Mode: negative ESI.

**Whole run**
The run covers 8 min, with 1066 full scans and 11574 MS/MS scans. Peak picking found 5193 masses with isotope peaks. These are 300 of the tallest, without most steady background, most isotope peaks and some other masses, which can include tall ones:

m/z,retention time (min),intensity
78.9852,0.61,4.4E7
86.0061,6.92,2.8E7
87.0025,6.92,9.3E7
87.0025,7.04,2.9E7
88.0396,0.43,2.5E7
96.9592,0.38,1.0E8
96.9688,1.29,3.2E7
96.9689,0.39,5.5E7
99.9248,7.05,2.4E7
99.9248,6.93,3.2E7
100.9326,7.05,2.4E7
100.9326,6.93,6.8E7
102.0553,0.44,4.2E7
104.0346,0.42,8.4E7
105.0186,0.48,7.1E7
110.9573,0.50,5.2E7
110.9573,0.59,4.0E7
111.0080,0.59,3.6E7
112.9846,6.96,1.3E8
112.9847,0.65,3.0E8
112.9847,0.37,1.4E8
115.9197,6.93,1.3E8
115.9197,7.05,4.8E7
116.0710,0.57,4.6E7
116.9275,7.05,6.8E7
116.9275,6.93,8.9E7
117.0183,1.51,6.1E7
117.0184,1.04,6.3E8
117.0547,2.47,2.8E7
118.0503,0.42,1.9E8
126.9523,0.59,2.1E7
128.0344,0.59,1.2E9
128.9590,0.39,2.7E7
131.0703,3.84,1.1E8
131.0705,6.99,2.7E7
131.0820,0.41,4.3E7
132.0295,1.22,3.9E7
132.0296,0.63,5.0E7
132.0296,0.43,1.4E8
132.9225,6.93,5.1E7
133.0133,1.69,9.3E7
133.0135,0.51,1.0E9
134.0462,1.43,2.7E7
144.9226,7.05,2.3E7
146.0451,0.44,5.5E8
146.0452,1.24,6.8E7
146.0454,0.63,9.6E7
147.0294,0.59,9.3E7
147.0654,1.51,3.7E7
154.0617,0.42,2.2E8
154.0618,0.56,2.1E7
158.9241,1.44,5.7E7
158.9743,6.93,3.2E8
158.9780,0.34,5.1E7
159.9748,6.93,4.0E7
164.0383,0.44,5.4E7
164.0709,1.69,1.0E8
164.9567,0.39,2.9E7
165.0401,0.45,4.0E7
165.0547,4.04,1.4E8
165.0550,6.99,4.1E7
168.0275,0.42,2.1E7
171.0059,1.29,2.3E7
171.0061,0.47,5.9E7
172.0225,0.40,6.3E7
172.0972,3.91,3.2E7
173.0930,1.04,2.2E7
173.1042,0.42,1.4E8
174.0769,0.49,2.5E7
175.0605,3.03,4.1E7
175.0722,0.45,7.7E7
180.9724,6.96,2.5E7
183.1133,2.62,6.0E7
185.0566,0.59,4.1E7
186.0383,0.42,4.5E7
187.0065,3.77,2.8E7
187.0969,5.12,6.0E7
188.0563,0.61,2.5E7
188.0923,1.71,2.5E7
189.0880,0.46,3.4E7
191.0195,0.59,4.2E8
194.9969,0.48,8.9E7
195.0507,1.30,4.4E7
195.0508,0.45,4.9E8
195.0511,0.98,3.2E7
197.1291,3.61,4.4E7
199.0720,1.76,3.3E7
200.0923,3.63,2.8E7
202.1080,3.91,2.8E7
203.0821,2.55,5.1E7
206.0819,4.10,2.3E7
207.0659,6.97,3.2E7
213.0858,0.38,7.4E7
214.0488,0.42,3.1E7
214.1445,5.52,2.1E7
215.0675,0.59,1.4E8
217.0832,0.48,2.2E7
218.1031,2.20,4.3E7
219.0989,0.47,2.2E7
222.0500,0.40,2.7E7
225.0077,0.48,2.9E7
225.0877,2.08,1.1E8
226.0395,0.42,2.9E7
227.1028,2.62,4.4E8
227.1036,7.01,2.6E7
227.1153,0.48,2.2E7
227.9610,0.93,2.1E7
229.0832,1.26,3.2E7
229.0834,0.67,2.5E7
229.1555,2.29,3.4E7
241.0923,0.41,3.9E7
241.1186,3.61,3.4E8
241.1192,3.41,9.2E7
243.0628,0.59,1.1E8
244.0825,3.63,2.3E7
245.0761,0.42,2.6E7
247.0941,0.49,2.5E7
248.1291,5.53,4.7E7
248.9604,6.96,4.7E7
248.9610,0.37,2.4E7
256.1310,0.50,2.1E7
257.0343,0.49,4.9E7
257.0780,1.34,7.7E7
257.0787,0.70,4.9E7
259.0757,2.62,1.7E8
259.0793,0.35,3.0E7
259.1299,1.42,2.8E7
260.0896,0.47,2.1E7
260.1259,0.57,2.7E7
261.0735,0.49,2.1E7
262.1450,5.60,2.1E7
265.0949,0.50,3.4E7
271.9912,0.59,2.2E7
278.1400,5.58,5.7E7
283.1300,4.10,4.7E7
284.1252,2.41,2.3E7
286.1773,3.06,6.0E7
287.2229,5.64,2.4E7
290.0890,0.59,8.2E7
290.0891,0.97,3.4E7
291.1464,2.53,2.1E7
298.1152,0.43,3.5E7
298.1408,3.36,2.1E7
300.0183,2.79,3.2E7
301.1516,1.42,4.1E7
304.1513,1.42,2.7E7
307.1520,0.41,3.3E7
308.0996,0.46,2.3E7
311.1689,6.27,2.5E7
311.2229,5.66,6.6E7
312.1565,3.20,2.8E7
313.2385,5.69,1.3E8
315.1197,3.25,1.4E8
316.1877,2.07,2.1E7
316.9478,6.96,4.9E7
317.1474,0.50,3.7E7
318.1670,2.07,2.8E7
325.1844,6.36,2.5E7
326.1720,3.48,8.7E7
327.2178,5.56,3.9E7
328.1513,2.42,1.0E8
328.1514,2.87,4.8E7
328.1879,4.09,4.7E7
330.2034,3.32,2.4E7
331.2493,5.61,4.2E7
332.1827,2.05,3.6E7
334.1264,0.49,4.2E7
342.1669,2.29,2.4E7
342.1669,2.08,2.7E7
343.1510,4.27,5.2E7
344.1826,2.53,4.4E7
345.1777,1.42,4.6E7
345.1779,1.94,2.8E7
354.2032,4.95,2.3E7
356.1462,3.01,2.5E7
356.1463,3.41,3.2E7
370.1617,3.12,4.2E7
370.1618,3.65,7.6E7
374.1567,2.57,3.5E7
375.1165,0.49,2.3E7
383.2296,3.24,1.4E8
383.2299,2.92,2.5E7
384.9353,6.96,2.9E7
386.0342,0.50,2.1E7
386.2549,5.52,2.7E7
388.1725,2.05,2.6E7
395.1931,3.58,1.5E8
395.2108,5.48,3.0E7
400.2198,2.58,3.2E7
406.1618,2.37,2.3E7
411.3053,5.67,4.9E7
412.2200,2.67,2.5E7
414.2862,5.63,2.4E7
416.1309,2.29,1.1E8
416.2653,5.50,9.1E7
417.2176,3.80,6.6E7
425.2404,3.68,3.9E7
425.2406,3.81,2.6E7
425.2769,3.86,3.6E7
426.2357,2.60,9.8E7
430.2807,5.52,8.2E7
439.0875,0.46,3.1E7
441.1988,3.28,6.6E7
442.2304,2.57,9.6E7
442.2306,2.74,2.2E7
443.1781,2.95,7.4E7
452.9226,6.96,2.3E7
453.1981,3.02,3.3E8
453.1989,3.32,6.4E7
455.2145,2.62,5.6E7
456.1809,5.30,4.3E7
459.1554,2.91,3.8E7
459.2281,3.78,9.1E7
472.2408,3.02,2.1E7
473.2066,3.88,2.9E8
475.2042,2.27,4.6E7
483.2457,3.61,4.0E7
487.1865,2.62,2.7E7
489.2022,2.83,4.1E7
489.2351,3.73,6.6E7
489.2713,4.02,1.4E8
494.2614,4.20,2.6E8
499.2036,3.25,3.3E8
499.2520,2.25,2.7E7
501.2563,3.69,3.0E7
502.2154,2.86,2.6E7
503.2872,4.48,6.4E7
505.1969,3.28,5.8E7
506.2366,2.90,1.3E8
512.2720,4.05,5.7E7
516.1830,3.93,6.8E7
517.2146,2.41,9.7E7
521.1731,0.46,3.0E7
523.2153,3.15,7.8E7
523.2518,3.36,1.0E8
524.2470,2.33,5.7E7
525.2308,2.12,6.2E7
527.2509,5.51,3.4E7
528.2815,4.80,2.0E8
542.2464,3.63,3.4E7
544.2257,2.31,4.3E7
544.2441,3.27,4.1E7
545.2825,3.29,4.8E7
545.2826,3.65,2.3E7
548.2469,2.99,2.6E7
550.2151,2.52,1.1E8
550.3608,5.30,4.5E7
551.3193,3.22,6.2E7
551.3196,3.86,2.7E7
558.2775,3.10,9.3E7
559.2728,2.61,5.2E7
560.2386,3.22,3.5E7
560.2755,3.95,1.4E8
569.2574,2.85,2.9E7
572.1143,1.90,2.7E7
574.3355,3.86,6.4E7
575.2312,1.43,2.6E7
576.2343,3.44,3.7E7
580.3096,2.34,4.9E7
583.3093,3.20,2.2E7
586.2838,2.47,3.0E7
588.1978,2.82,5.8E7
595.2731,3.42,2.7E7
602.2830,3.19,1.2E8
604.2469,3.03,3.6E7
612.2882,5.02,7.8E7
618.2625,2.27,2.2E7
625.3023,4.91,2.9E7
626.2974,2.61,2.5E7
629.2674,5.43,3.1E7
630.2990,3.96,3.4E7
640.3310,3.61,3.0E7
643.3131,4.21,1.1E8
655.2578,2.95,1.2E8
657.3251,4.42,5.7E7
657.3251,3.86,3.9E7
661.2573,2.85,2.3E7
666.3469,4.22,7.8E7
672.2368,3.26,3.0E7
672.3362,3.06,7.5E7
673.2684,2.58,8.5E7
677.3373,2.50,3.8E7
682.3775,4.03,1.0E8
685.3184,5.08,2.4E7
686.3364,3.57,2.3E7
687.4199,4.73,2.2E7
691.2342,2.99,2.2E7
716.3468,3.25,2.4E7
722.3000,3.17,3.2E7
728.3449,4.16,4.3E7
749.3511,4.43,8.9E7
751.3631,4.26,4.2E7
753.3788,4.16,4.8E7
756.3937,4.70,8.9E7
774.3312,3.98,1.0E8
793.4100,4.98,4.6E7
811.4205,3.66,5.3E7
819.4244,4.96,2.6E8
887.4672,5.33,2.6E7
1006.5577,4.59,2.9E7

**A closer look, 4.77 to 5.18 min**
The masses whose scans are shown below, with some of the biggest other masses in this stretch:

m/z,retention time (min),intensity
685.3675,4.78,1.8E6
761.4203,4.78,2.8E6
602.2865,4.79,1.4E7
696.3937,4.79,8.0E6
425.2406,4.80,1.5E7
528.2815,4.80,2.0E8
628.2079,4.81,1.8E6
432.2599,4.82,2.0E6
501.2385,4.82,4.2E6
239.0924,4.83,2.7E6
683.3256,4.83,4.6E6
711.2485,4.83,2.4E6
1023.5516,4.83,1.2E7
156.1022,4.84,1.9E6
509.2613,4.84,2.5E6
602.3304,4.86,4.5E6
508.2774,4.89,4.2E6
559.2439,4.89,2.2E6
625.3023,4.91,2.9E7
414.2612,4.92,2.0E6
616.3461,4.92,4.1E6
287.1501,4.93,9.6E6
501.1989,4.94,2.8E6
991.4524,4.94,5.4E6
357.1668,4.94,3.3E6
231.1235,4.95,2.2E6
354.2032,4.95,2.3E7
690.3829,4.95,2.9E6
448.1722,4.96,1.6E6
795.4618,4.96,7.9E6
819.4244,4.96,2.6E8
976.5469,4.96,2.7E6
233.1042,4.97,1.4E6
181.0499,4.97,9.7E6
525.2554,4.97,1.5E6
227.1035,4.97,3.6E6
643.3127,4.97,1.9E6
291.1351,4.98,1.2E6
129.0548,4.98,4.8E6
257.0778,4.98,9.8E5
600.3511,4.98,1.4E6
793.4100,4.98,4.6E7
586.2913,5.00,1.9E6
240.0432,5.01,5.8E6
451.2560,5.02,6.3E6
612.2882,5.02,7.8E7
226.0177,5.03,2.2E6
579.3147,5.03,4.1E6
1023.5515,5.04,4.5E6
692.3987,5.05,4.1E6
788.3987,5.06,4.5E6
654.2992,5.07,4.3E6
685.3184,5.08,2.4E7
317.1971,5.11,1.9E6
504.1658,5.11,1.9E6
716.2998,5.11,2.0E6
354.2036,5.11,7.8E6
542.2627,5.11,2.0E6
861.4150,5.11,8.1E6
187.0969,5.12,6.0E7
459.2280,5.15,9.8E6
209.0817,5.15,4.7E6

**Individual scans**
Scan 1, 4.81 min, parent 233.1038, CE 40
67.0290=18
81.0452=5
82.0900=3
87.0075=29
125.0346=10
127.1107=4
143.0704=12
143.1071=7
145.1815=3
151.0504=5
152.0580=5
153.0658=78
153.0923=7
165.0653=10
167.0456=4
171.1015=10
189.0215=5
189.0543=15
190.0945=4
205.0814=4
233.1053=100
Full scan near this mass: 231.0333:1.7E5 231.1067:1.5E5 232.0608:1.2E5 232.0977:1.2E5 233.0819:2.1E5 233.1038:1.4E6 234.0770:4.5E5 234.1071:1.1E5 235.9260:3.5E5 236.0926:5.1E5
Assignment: Tentative: Cyclo(his-pro) (C11H14N4O2, [M-H]-), O=C1NC(Cc2cnc[nH]2)C(=O)N2CCCC12, or a close isomer.
Peak formulas, by exact mass:
  67.0290: C3H3N2- (C8H10N2O2 lost)
  125.0346: C5H5N2O2- (C6H8N2 lost)
  151.0504: C7H7N2O2- (C4H6N2 lost)
  153.0658: C7H9N2O2- (C4H4N2 lost)
  165.0653: C8H9N2O2- (C3H4N2 lost)

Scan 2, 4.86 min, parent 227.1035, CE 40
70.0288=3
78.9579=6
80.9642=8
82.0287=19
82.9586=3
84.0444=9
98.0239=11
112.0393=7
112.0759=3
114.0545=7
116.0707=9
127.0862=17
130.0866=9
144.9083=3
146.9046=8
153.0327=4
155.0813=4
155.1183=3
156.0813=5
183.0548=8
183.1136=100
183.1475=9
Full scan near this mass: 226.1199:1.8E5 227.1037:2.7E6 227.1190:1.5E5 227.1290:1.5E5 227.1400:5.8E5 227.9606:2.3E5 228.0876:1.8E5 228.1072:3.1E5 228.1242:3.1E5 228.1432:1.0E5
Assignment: Neutral losses: CO2 to 183.1136. Candidate ion formulas, none certain: C10H15N2O4-, score 0.54. Top candidate: [M-H]- of C10H16N2O4. Assuming C10H15N2O4-: assigned product ions: 183.1136 C9H15N2O2-, 155.0813 C7H11N2O2-, 130.0866 C6H12NO2-, 127.0862 C6H11N2O-, 116.0707 C5H10NO2-, 114.0545 C5H8NO2-, 112.0393 C5H6NO2-, 98.0239 C4H4NO2-, 84.0444 C4H6NO-, 82.0287 C4H4NO-.

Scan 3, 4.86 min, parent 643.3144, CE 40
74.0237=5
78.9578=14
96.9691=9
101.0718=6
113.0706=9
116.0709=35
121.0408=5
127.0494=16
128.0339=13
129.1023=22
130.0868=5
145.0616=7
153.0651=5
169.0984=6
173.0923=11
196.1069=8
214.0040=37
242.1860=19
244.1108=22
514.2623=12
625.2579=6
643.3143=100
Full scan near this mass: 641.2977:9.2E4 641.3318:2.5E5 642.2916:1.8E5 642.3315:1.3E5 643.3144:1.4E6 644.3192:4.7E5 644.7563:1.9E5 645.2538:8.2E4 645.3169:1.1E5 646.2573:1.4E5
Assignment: Small ions: 128.0339 C5H6NO3-, 116.0709 C5H10NO2-, 101.0718 C4H9N2O-, 74.0237 C2H4NO2-.

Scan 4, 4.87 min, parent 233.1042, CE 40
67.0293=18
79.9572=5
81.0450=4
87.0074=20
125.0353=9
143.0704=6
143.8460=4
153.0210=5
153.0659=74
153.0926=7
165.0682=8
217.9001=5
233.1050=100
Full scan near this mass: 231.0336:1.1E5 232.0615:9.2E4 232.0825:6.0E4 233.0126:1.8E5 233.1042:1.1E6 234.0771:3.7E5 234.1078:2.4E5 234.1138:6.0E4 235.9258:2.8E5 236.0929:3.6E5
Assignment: Candidate ion formulas, none certain: C11H13N4O2-, score 0.84. Assuming C11H13N4O2-: fragments: 153.0659 C7H9N2O2-, 125.0353 C5H5N2O2-, 81.0450 C4H5N2-, 67.0293 C3H3N2-. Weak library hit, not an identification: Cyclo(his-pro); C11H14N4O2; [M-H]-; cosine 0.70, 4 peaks.

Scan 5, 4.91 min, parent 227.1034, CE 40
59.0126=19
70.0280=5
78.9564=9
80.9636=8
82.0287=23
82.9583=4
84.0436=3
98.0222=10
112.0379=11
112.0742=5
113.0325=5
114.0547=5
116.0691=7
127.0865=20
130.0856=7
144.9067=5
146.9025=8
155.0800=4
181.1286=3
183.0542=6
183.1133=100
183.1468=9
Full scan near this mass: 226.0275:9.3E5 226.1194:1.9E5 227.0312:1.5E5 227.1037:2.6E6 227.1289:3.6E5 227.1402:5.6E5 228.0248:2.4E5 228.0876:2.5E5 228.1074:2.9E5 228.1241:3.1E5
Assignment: Neutral losses: CO2 to 183.1133. Candidate ion formulas, none certain: C10H15N2O4-, score 0.57. Top candidate: [M-H]- of C10H16N2O4. Assuming C10H15N2O4-: assigned product ions: 183.1133 C9H15N2O2-, 130.0856 C6H12NO2-, 127.0865 C6H11N2O-, 114.0547 C5H8NO2-, 82.0287 C4H4NO-, 70.0280 C3H4NO-, 59.0126 C2H3O2-.

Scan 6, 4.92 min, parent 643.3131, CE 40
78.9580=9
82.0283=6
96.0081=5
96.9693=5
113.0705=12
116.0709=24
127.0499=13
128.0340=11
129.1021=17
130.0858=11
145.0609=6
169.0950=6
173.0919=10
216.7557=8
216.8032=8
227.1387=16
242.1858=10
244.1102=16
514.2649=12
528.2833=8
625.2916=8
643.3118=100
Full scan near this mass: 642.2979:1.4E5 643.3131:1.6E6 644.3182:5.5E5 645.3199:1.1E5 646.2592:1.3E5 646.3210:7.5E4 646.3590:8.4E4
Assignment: Neutral losses: C5H7NO3 to 514.2649. Small ions: 128.0340 C5H6NO3-, 116.0709 C5H10NO2-, 96.0081 C4H2NO2-.

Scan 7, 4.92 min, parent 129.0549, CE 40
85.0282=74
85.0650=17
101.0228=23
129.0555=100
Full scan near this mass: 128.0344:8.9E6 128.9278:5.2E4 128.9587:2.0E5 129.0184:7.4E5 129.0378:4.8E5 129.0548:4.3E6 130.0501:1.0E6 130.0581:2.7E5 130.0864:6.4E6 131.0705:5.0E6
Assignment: Composition C6H9O3-; not identified further. A better scan would help confirm this. Estimated probability 0.90.
Peak formulas, by exact mass:
  85.0282: C4H5O2- (C2H4O lost)
  85.0650: C5H9O- (CO2 lost)
  101.0228: C4H5O3- (C2H4 lost)
  129.0555: precursor

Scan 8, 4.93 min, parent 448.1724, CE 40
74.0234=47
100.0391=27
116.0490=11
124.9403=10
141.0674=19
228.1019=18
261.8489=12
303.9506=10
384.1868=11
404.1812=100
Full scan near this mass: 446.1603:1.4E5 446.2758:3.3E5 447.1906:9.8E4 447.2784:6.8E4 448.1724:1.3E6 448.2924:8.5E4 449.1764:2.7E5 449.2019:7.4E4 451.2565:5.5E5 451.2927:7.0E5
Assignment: Neutral losses: CO2 to 404.1812. Small ions: 74.0234 C2H4NO2-. Possible markers: 74.0234 (glycinate).

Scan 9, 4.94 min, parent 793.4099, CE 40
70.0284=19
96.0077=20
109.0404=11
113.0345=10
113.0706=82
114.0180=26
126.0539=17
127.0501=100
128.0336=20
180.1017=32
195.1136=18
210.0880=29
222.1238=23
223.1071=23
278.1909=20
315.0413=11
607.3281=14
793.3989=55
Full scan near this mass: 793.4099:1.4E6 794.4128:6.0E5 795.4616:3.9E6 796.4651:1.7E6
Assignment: Small ions: 114.0180 C4H4NO3-, 70.0284 C3H4NO-.

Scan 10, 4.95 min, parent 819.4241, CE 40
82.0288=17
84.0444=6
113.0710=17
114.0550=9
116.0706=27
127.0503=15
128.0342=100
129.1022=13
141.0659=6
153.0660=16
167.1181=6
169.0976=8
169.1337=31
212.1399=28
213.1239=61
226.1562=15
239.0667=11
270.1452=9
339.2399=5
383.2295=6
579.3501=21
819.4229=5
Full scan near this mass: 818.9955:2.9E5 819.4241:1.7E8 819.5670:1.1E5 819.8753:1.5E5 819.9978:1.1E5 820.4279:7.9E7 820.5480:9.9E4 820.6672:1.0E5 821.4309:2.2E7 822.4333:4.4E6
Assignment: C38H59N8O12-; most likely C38H60N8O12 as [M-H]-. No structure assigned. Estimated probability 0.74. Likely class: Polypeptides.
Peak formulas, by exact mass:
  82.0288: C4H4NO-
  84.0444: C4H6NO-
  113.0710: C5H9N2O-
  114.0550: C5H8NO2-
  116.0706: C5H10NO2-
  127.0503: C5H7N2O2-
  128.0342: C5H6NO3-
  129.1022: C6H13N2O-
  141.0659: C6H9N2O2-
  153.0660: C7H9N2O2-
  167.1181: C9H15N2O-
  169.0976: C8H13N2O2-
  169.1337: C9H17N2O-
  213.1239: C10H17N2O3-
  819.4229: precursor

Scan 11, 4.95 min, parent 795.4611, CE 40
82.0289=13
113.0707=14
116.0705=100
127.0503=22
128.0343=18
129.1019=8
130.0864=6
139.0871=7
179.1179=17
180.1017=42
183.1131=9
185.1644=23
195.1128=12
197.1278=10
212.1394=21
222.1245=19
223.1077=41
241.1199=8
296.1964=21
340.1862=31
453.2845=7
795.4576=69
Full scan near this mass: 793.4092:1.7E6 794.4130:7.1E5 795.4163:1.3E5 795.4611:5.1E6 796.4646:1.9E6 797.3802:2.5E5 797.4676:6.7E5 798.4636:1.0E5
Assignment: Small ions: 128.0343 C5H6NO3-, 116.0705 C5H10NO2-, 113.0707 C5H9N2O-, 82.0289 C4H4NO-.

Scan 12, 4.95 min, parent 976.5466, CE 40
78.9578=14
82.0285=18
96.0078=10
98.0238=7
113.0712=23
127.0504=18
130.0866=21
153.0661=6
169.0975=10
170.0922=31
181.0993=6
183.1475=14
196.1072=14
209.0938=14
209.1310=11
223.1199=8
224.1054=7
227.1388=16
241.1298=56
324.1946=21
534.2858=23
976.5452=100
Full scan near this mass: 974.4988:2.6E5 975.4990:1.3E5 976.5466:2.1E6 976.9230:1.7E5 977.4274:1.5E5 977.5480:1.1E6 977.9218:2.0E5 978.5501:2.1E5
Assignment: Small ions: 113.0712 C5H9N2O-, 98.0238 C4H4NO2-.

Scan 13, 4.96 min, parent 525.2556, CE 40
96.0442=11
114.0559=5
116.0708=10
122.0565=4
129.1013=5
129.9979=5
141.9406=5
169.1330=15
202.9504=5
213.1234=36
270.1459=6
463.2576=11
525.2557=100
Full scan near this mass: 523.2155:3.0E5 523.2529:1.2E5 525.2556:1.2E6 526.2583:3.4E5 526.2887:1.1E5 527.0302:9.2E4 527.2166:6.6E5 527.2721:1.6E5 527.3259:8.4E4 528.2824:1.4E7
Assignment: Small ions: 116.0708 C5H10NO2-, 114.0559 C5H8NO2-.

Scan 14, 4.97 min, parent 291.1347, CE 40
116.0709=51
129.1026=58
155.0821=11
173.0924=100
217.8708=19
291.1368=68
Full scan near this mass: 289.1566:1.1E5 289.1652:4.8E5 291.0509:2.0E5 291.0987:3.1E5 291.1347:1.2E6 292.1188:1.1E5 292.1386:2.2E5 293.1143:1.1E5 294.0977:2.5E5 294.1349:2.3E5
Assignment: Candidate ion formulas, none certain: C15H19N2O4-, score 0.73. Top candidate: [M-H]- of C15H20N2O4. Assuming C15H19N2O4-: fragment formulas: 173.0924 C7H13N2O3-, 155.0821 C7H11N2O2-, 129.1026 C6H13N2O-, 116.0709 C5H10NO2-.

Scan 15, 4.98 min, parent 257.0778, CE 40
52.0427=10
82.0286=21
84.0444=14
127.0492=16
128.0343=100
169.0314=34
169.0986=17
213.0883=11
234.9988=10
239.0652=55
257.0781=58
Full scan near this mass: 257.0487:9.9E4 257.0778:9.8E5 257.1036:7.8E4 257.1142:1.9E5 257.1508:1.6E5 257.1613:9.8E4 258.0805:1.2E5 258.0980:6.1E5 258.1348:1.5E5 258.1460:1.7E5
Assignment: Composition C10H13N2O6-; not identified further. Estimated probability 1.00.
Peak formulas, by exact mass:
  82.0286: C4H4NO- (C6H9NO5 lost)
  84.0444: C4H6NO- (C6H7NO5 lost)
  127.0492: C5H7N2O2- (C5H6O4 lost)
  128.0343: C5H6NO3- (C5H7NO3 lost)
  239.0652: C10H11N2O5- (H2O lost)
  257.0781: precursor

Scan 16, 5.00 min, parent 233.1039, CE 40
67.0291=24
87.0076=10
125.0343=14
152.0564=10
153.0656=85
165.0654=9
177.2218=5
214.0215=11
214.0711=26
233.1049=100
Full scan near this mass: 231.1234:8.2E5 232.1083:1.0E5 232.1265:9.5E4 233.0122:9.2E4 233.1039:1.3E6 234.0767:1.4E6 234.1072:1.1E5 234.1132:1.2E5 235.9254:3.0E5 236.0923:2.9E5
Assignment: Small ions: 67.0291 C3H3N2-.

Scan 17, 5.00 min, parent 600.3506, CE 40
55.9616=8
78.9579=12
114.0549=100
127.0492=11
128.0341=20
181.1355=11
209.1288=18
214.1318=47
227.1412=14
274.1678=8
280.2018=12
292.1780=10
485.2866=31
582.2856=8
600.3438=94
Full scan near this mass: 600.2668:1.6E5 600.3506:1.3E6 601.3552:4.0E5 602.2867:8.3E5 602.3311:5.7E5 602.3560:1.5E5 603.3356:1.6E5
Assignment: Small ions: 128.0341 C5H6NO3-, 114.0549 C5H8NO2-.

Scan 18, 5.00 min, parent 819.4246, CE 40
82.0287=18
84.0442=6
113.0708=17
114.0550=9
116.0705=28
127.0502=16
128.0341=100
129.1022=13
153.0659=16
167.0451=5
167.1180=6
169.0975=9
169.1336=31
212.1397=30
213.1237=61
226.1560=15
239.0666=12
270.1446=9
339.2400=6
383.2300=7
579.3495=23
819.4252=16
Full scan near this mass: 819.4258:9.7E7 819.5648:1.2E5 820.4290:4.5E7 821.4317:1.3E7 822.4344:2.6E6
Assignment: C38H59N8O12-; most likely C38H60N8O12 as [M-H]-. No structure assigned. Estimated probability 0.74.
Peak formulas, by exact mass:
  82.0287: C4H4NO-
  84.0442: C4H6NO-
  113.0708: C5H9N2O-
  114.0550: C5H8NO2-
  116.0705: C5H10NO2-
  127.0502: C5H7N2O2-
  128.0341: C5H6NO3-
  129.1022: C6H13N2O-
  153.0659: C7H9N2O2-
  167.0451: C7H7N2O3-
  167.1180: C9H15N2O-
  169.0975: C8H13N2O2-
  169.1336: C9H17N2O-
  212.1397: C10H18N3O2-
  213.1237: C10H17N2O3-
  819.4252: precursor

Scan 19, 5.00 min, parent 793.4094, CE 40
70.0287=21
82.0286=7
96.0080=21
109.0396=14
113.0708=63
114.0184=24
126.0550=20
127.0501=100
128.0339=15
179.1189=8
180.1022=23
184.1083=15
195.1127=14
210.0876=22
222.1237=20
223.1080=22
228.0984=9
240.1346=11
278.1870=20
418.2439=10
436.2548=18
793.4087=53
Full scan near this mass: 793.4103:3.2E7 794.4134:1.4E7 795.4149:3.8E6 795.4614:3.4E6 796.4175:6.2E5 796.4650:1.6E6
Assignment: Small ions: 128.0339 C5H6NO3-, 114.0184 C4H4NO3-, 113.0708 C5H9N2O-, 96.0080 C4H2NO2-, 70.0287 C3H4NO-.

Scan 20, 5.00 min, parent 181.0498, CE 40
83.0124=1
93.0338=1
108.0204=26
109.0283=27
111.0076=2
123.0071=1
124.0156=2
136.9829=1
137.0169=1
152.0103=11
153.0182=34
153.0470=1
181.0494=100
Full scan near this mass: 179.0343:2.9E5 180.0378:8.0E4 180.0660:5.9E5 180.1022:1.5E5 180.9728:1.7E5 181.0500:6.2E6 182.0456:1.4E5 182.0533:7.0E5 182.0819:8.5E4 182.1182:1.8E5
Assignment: Composition C9H9O4-; not identified further. Estimated probability 1.00.
Peak formulas, by exact mass:
  109.0283: C6H5O2- (C3H4O2 lost)
  111.0076: C5H3O3- (C4H6O lost)
  153.0182: C7H5O4- (C2H4 lost)
  181.0494: precursor

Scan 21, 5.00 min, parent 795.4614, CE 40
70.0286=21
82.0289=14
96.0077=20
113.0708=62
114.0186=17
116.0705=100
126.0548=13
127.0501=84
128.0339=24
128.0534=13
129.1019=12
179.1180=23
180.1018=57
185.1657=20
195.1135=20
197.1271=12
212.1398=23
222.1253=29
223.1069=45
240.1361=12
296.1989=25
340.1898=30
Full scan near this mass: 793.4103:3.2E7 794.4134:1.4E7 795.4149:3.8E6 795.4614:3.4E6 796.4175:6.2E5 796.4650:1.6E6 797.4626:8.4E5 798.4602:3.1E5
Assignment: Small ions: 128.0339 C5H6NO3-, 116.0705 C5H10NO2-, 114.0186 C4H4NO3-, 113.0708 C5H9N2O-, 82.0289 C4H4NO-, 70.0286 C3H4NO-. The spectrum may be mixed.

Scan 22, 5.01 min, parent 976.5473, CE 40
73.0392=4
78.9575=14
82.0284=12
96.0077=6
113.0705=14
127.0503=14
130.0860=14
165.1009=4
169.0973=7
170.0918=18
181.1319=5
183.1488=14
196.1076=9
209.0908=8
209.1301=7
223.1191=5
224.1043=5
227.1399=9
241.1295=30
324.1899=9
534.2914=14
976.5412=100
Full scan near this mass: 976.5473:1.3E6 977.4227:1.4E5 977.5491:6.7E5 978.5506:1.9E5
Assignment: Small ions: 73.0392 C2H5N2O-.

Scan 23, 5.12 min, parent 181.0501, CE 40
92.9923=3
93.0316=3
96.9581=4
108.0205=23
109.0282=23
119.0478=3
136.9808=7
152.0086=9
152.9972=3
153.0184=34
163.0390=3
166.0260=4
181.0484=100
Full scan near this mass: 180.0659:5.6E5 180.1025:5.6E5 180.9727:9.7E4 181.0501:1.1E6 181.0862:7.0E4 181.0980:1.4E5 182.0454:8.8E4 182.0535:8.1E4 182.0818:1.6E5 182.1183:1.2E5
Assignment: Composition C9H9O4-; not identified further. Estimated probability 1.00.
Peak formulas, by exact mass:
  109.0282: C6H5O2- (C3H4O2 lost)
  119.0478: C8H7O- (CH2O3 lost)
  153.0184: C7H5O4- (C2H4 lost)
  163.0390: C9H7O3- (H2O lost)
  181.0484: precursor

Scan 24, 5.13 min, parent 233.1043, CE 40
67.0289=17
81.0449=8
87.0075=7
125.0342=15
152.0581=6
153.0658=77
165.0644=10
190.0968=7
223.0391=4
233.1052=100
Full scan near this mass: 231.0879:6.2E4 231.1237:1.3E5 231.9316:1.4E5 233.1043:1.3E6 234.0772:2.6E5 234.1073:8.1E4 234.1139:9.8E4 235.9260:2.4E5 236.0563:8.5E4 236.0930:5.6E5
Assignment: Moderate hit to Cyclo(his-pro), O=C1NC(Cc2cnc[nH]2)C(=O)N2CCCC12; C11H14N4O2 as [M-H]-. The formula is firmer than the structure.
Peak formulas, by exact mass:
  67.0289: C3H3N2- (C8H10N2O2 lost)
  125.0342: C5H5N2O2- (C6H8N2 lost)
  153.0658: C7H9N2O2- (C4H4N2 lost)
  165.0644: C8H9N2O2- (C3H4N2 lost)
  190.0968: C10H12N3O- (HNCO lost)

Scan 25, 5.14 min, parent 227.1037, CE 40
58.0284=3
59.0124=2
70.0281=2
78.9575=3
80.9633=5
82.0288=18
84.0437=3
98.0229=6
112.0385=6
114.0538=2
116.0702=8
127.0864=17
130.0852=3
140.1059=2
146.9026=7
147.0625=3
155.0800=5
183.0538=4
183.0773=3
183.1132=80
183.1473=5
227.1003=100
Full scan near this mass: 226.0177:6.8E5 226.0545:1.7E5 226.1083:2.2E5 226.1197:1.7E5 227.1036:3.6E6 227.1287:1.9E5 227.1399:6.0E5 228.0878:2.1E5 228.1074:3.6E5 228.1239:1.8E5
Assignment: Likely Pyroglutamylvaline, CC(C)C(NC(=O)C1CCC(=O)N1)C(=O)O or a close isomer (C10H16N2O4, [M-H]-). Estimated probability 0.75.
Peak formulas, by exact mass:
  82.0288: C4H4NO- (C6H11NO3 lost)
  98.0229: C4H4NO2- (C6H11NO2 lost)
  112.0385: C5H6NO2- (C5H9NO2 lost)
  116.0702: C5H10NO2- (C5H5NO2 lost)
  127.0864: C6H11N2O- (C4H4O3 lost)
  155.0800: C7H11N2O2- (C3H4O2 lost)
  183.1132: C9H15N2O2- (CO2 lost)
  227.1003: precursor

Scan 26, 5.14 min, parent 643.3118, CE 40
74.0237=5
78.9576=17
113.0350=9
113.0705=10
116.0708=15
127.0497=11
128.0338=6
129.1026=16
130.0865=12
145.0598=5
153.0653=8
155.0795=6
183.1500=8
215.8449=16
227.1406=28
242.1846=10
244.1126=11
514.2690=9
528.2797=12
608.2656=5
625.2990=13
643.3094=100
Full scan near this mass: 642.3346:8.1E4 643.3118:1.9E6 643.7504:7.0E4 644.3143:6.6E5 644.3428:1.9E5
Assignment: Neutral losses: H2O to 625.2990, C5H7NO3 to 514.2690. Small ions: 145.0598 C5H9N2O3-, 116.0708 C5H10NO2-, 74.0237 C2H4NO2-. Possible markers: 74.0237 (glycinate).

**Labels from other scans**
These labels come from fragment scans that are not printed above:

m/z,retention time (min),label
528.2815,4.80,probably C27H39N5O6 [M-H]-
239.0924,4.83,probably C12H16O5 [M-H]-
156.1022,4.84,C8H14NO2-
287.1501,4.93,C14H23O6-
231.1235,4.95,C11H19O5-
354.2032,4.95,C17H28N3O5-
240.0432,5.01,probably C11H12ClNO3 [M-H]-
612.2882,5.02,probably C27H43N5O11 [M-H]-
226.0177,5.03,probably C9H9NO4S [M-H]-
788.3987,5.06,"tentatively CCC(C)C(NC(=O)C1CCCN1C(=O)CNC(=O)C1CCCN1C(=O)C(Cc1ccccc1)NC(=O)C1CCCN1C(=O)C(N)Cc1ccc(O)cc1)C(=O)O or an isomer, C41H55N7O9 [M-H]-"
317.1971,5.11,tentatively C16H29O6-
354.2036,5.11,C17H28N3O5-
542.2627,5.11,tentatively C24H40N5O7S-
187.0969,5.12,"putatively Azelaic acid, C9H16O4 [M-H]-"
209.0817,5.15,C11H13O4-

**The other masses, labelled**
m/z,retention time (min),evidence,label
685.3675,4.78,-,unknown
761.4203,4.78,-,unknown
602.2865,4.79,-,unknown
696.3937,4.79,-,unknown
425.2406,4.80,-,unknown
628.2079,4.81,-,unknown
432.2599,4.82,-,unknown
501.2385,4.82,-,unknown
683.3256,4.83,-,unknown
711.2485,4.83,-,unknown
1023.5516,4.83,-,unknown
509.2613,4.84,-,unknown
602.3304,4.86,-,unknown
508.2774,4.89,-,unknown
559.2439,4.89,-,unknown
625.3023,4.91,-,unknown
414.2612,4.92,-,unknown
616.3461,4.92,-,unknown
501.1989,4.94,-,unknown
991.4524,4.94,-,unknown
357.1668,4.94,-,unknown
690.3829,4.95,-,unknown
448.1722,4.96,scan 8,unknown
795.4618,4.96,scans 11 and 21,unknown
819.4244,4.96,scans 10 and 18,probably C38H60N8O12 [M-H]-
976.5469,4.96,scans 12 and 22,unknown
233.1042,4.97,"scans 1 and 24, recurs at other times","tentatively Cyclo(his-pro) or an isomer, C11H14N4O2 [M-H]- (perhaps background, or a peak's tail)"
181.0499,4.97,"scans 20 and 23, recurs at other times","C9H9O4- (perhaps background, or a peak's tail)"
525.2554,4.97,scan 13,unknown
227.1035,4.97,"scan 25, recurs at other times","likely Pyroglutamylvaline or an isomer, C10H16N2O4 [M-H]- (perhaps background, or a peak's tail)"
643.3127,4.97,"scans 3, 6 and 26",unknown
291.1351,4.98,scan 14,unknown
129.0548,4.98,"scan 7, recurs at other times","probably C6H9O3- (perhaps background, or a peak's tail)"
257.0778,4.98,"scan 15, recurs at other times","C10H13N2O6- (perhaps background, or a peak's tail)"
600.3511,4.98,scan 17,unknown
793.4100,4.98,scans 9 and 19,unknown
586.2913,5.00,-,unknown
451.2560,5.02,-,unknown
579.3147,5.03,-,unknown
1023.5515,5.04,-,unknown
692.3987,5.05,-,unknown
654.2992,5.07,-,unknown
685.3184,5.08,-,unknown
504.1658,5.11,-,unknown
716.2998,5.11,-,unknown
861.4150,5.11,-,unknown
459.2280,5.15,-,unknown